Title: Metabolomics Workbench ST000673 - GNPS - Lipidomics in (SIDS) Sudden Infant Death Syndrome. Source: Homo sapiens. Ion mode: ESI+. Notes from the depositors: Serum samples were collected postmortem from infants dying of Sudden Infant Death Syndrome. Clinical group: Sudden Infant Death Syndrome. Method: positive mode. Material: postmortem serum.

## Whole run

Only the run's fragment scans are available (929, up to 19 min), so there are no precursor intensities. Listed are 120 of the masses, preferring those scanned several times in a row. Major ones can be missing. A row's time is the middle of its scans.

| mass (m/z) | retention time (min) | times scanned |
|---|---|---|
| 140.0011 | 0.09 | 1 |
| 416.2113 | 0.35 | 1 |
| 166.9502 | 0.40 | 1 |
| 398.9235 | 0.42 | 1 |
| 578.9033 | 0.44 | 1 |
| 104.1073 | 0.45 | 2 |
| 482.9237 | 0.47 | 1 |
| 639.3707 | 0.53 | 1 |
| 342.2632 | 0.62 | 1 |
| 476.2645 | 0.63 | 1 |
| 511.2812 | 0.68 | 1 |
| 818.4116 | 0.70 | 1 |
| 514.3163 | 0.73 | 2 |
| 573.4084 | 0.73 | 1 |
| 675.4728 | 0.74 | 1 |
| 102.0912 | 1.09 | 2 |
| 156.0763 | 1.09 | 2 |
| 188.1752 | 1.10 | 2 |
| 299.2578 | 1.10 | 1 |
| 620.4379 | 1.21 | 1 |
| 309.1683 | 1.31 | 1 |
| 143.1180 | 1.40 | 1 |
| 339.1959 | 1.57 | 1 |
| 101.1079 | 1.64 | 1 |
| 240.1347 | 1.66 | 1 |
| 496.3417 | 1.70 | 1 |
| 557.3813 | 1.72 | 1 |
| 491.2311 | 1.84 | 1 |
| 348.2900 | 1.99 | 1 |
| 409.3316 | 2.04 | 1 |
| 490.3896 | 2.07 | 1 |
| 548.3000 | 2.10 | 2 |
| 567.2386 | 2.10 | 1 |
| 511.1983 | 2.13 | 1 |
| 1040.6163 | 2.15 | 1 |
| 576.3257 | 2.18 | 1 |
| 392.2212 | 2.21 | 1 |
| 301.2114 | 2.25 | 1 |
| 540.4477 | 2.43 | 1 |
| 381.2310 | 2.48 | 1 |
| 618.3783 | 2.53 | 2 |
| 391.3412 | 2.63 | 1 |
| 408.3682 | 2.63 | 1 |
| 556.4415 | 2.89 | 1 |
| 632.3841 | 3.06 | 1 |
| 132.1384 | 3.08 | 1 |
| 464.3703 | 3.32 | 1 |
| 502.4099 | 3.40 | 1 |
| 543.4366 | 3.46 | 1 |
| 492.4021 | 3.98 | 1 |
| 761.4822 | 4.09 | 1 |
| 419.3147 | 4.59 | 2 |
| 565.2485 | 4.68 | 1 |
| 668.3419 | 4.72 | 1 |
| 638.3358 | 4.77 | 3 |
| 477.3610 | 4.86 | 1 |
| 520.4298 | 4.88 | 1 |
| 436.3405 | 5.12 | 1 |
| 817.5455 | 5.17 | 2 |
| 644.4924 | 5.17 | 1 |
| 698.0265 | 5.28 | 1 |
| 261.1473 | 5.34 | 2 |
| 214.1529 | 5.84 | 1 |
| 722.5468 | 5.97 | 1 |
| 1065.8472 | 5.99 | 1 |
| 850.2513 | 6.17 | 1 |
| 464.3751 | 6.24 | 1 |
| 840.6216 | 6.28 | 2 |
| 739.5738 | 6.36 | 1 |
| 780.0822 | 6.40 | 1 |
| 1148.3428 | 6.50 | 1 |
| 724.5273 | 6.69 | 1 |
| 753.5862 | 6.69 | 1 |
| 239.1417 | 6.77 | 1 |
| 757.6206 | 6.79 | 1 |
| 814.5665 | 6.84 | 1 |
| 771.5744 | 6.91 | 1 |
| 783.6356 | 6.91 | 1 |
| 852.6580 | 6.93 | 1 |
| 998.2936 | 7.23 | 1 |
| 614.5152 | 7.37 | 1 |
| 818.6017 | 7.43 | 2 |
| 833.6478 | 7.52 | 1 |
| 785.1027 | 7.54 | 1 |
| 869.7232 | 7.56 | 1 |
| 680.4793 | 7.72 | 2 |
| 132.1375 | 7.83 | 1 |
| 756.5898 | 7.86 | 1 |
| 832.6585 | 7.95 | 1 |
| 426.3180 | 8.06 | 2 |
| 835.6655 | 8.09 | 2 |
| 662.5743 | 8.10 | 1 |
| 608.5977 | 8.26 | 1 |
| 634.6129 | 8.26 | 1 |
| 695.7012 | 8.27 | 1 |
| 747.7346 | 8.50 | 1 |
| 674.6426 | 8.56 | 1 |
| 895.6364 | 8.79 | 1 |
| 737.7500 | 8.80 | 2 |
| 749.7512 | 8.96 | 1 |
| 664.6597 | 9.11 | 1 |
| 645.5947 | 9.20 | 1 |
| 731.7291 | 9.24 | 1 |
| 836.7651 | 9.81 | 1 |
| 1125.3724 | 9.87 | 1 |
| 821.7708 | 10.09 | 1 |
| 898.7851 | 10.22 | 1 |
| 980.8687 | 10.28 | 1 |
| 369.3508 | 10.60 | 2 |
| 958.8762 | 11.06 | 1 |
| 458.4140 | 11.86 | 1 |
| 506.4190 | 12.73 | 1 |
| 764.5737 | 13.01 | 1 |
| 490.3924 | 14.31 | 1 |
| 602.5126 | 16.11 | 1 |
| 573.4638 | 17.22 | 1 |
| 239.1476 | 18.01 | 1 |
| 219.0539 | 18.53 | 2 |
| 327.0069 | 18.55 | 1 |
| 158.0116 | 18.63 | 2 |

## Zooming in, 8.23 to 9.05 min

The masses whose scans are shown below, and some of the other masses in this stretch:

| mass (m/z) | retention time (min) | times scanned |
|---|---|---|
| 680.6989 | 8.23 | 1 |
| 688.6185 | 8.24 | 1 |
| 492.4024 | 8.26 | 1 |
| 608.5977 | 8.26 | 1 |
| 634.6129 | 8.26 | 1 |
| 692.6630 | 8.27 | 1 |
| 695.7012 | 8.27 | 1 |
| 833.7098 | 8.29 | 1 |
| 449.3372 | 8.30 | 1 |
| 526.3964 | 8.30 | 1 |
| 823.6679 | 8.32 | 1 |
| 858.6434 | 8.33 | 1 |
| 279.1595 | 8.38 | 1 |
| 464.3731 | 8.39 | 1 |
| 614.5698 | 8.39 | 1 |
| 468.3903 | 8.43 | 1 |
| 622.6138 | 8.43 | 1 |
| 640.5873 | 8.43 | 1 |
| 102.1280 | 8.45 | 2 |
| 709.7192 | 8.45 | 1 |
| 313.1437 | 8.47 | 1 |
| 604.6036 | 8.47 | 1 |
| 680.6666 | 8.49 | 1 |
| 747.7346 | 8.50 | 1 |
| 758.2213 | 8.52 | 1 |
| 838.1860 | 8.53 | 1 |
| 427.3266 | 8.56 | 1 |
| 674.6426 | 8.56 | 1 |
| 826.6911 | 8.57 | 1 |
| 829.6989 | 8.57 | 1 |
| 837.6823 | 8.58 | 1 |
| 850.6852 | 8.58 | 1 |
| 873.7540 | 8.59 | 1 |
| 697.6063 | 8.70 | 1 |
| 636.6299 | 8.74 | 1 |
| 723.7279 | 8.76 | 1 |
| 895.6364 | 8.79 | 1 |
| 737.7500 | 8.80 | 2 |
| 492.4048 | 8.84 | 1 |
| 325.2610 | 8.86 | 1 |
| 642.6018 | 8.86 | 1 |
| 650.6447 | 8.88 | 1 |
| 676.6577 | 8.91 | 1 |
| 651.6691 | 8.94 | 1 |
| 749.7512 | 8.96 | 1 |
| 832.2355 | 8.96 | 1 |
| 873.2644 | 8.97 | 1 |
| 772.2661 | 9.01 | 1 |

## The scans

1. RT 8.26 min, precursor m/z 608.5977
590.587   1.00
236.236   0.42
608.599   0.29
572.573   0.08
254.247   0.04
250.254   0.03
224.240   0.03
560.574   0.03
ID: Tentatively the lipid Cer 39:1;O2 (C39H77NO3, [M+H]+).
Fragment ions:
  608.599 C39H78NO3+ precursor
  590.587 C39H76NO2+ (H2O lost)
  254.247 C16H32NO+

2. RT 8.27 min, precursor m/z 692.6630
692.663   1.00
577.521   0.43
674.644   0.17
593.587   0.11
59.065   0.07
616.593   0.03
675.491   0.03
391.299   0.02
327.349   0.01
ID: Reads as inorganic or metal-containing ion.

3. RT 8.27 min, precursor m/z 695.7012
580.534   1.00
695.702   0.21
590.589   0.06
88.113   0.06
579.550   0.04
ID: Reads as inorganic or metal-containing ion.

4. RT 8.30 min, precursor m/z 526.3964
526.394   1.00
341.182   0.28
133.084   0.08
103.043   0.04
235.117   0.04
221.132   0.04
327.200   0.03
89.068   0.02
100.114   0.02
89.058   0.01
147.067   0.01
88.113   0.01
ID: C26H56NO9+; most likely C26H52O9 as [M+NH4]+. No structure assigned.
Fragment ions:
  526.394 C26H56NO9+ precursor
  341.182 C14H29O9+
  327.200 C14H31O8+
  235.117 C10H19O6+
  221.132 C17H17+
Candidates for C26H52O9 [M+NH4]+, with the chance of each:
  CCCCCCCCCCCCOCCOCCOCCOCCOCCOCCOCC(=O)O, p=0.15
  something else, p=0.85

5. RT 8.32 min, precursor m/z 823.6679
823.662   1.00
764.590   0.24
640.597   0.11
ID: Lipid SM 41:1;O2 (C46H93N2O6P, [M+Na]+); chains and positions are not fixed.
Fragment ions:
  823.662 C46H93N2NaO6P+ precursor
  764.590 C43H84NNaO6P+ (C3H9N lost)

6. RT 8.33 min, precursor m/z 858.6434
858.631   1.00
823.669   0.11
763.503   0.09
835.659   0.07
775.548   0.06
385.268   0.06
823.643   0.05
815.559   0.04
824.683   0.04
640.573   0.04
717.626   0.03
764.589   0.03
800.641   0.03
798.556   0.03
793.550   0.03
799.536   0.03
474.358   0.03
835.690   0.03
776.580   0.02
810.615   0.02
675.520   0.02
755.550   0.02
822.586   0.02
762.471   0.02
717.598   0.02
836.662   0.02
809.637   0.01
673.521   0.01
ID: Precursor loses C2H8NO4P to 717.626.

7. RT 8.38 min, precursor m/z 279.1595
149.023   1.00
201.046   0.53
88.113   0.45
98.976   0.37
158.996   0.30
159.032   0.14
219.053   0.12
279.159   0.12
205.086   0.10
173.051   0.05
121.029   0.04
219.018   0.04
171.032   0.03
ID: Probably not a sample metabolite as such: calcium adduct ion, CaC10H27N2O4+.

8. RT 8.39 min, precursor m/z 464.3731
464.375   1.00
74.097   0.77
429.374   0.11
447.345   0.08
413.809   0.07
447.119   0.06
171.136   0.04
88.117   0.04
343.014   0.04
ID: Tentative composition C28H50NO4+. A better scan would help confirm this.
Fragment ions:
  464.375 C28H50NO4+ precursor
  447.345 C28H47O4+ (NH3 lost)
  74.097 C4H12N+

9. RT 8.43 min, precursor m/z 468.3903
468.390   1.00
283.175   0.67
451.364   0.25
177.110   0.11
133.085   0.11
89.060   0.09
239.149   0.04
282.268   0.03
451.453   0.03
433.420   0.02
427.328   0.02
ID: [M+NH4]+ of C24H50O7; a weak lead is Hexaethylene glycol monododecyl ether, CCCCCCCCCCCCOCCOCCOCCOCCOCCOCCO or something close to it. Likely class: Organooxygen compounds.
Fragment ions:
  468.390 C24H54NO7+ precursor
  451.364 C24H51O7+ (NH3 lost)
  283.175 C12H27O7+
  239.149 C10H23O6+
Candidates for C24H50O7 [M+NH4]+, with the chance of each:
  Hexaethylene glycol monododecyl ether, CCCCCCCCCCCCOCCOCCOCCOCCOCCOCCO, p=0.29
  CCCCCCCCCCC(C)OCCOCCOCCOCCOCCOCCO (in silico), p=0.04
  CCCCCCCC(CCCC)OCCOCCOCCOCCOCCOCCO, p=0.03
  something else, p=0.64

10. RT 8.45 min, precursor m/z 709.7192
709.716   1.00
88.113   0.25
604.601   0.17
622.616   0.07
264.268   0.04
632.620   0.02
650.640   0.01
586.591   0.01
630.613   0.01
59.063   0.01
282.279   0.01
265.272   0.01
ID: Tentative formulas, best first: C45H93N2O3+ 0.29. By mass alone: 88.113 C5H14N+.

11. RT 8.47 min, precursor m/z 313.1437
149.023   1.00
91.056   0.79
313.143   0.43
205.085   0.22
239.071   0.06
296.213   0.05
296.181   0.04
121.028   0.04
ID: [M+H]+ of C19H20O4; probably Benzyl butyl phthalate, CCCCOC(=O)c1ccccc1C(=O)OCc1ccccc1 or a near isomer.
Fragment ions:
  313.143 C19H21O4+ precursor
  239.071 C15H11O3+ (C4H10O lost)
  205.085 C12H13O3+
  149.023 C8H5O3+
Candidates for C19H20O4 [M+H]+, with the chance of each:
  Benzyl butyl phthalate, CCCCOC(=O)c1ccccc1C(=O)OCc1ccccc1, p=0.45
  something else, p=0.55

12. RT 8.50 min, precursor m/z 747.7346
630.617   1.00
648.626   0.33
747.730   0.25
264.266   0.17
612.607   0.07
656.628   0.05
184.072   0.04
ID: Tentative formulas, best first: C48H95N2O3+ 0.39.

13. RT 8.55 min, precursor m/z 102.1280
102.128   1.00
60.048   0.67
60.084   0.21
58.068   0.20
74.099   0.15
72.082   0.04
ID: Tentative composition C6H16N+. Some main peaks are unassigned, so the spectrum may be mixed.

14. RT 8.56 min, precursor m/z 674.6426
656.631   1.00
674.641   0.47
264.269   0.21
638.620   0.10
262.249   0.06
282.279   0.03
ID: Tentatively the lipid Cer 44:3;O2 (C44H83NO3, [M+H]+).
Fragment ions:
  674.641 C44H84NO3+ precursor
  656.631 C44H82NO2+ (H2O lost)
  638.620 C44H80NO+ (2 H2O lost)
  264.269 C18H34N+

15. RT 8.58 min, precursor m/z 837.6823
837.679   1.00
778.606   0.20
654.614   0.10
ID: Lipid SM 42:1;O2 (C47H95N2O6P, [M+Na]+); chains and positions are not fixed.
Fragment ions:
  837.679 C47H95N2NaO6P+ precursor
  778.606 C44H86NNaO6P+ (C3H9N lost)

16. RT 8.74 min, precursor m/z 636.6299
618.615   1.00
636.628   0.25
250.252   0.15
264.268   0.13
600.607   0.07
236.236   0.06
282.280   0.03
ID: Tentatively the lipid Cer 41:1;O2 (C41H81NO3, [M+H]+).
Fragment ions:
  636.628 C41H82NO3+ precursor
  618.615 C41H80NO2+ (H2O lost)
  600.607 C41H78NO+ (2 H2O lost)
  264.268 C18H34N+
  250.252 C17H32N+
  236.236 C16H30N+

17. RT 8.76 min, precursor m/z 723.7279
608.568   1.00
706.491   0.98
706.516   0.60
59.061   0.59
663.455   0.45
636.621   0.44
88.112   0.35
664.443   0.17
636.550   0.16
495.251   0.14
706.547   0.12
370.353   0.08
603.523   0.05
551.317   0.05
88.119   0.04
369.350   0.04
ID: By mass alone: 88.112 C5H14N+, 59.061 C2H7N2+.

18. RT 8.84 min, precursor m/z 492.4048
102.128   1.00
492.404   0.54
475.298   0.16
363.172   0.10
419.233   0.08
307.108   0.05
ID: Tentative composition C30H54NO4+. This spectrum alone may not be enough to confirm it.

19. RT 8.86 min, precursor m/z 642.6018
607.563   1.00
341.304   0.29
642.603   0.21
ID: Tentative composition C39H80NO5+.
Fragment ions:
  642.603 C39H80NO5+ precursor
  607.563 C39H75O4+ (H2O + NH3 lost)
  341.304 C21H41O3+

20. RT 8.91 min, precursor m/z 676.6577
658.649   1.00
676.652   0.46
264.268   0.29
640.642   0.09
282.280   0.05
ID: Tentatively the lipid Cer 44:2;O2 (C44H85NO3, [M+H]+).
Fragment ions:
  676.652 C44H86NO3+ precursor
  658.649 C44H84NO2+ (H2O lost)
  640.642 C44H82NO+ (2 H2O lost)
  282.280 C18H36NO+
  264.268 C18H34N+

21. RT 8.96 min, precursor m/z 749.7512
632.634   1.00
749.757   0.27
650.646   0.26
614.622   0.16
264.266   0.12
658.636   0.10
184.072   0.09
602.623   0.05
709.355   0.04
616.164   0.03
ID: Tentative formulas, best first: C48H97N2O3+ 0.18.

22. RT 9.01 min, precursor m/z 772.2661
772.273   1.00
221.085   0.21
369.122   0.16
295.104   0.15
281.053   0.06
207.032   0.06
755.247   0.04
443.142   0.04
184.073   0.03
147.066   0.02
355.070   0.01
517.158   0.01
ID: Reads as siloxane background ion.

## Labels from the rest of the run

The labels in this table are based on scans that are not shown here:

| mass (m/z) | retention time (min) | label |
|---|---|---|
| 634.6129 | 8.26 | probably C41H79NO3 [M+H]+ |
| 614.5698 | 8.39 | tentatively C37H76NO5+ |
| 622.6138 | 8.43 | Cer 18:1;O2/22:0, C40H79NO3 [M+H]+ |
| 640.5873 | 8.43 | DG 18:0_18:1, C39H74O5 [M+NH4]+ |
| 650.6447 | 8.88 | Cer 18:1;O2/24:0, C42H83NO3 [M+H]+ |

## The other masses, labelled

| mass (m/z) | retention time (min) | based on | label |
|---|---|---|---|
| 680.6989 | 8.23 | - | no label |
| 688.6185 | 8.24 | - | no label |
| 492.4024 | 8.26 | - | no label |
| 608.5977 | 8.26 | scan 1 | tentatively Cer 39:1;O2, C39H77NO3 [M+H]+ |
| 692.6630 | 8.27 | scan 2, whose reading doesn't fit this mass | no label |
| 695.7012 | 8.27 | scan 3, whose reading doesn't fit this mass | no label |
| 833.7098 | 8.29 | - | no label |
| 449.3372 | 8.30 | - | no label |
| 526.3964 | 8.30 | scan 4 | probably C26H52O9 [M+NH4]+ |
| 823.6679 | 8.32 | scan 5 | SM 41:1;O2, C46H93N2O6P [M+Na]+ |
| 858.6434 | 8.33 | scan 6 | no label |
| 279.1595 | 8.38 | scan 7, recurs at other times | probably a calcium adduct ion (perhaps background, or a peak's tail) |
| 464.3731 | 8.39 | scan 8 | tentatively C28H50NO4+ |
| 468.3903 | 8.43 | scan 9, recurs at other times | tentatively Hexaethylene glycol monododecyl ether or an isomer, C24H50O7 [M+NH4]+, usually a lab contaminant (perhaps background, or a peak's tail) |
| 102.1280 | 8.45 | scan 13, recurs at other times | tentatively C6H16N+ (the spectrum may be mixed) (perhaps background, or a peak's tail) |
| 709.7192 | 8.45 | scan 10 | no label |
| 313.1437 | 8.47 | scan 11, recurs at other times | likely Benzyl butyl phthalate or an isomer, C19H20O4 [M+H]+, usually a lab contaminant (perhaps background, or a peak's tail) |
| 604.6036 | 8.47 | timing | probably [M+H-H2O]+ of the molecule that gives 622.6138 (Cer 18:1;O2/22:0) |
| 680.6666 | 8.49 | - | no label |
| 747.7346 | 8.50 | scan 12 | no label |
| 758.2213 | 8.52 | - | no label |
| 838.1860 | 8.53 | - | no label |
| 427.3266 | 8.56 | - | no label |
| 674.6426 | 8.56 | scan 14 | tentatively Cer 44:3;O2, C44H83NO3 [M+H]+ |
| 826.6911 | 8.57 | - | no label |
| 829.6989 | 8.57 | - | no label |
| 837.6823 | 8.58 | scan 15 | SM 42:1;O2, C47H95N2O6P [M+Na]+ |
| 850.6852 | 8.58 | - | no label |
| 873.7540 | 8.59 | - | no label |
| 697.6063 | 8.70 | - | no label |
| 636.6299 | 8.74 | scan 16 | tentatively Cer 41:1;O2, C41H81NO3 [M+H]+ |
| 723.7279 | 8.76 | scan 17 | no label |
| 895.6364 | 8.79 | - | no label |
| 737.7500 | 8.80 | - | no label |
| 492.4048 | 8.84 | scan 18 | tentatively C30H54NO4+ |
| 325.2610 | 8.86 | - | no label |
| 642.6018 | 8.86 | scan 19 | tentatively C39H80NO5+ |
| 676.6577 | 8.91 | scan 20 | tentatively Cer 44:2;O2, C44H85NO3 [M+H]+ |
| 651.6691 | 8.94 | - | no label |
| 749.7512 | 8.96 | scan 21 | no label |
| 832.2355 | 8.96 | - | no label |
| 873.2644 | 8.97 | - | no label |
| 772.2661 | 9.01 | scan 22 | probably a siloxane background ion |

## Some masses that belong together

- At 8.43 min, 2 masses probably come from one molecule, Cer 18:1;O2/22:0 (C40H79NO3): 622.6138 [M+H]+ and 604.6036 [M+H-H2O]+.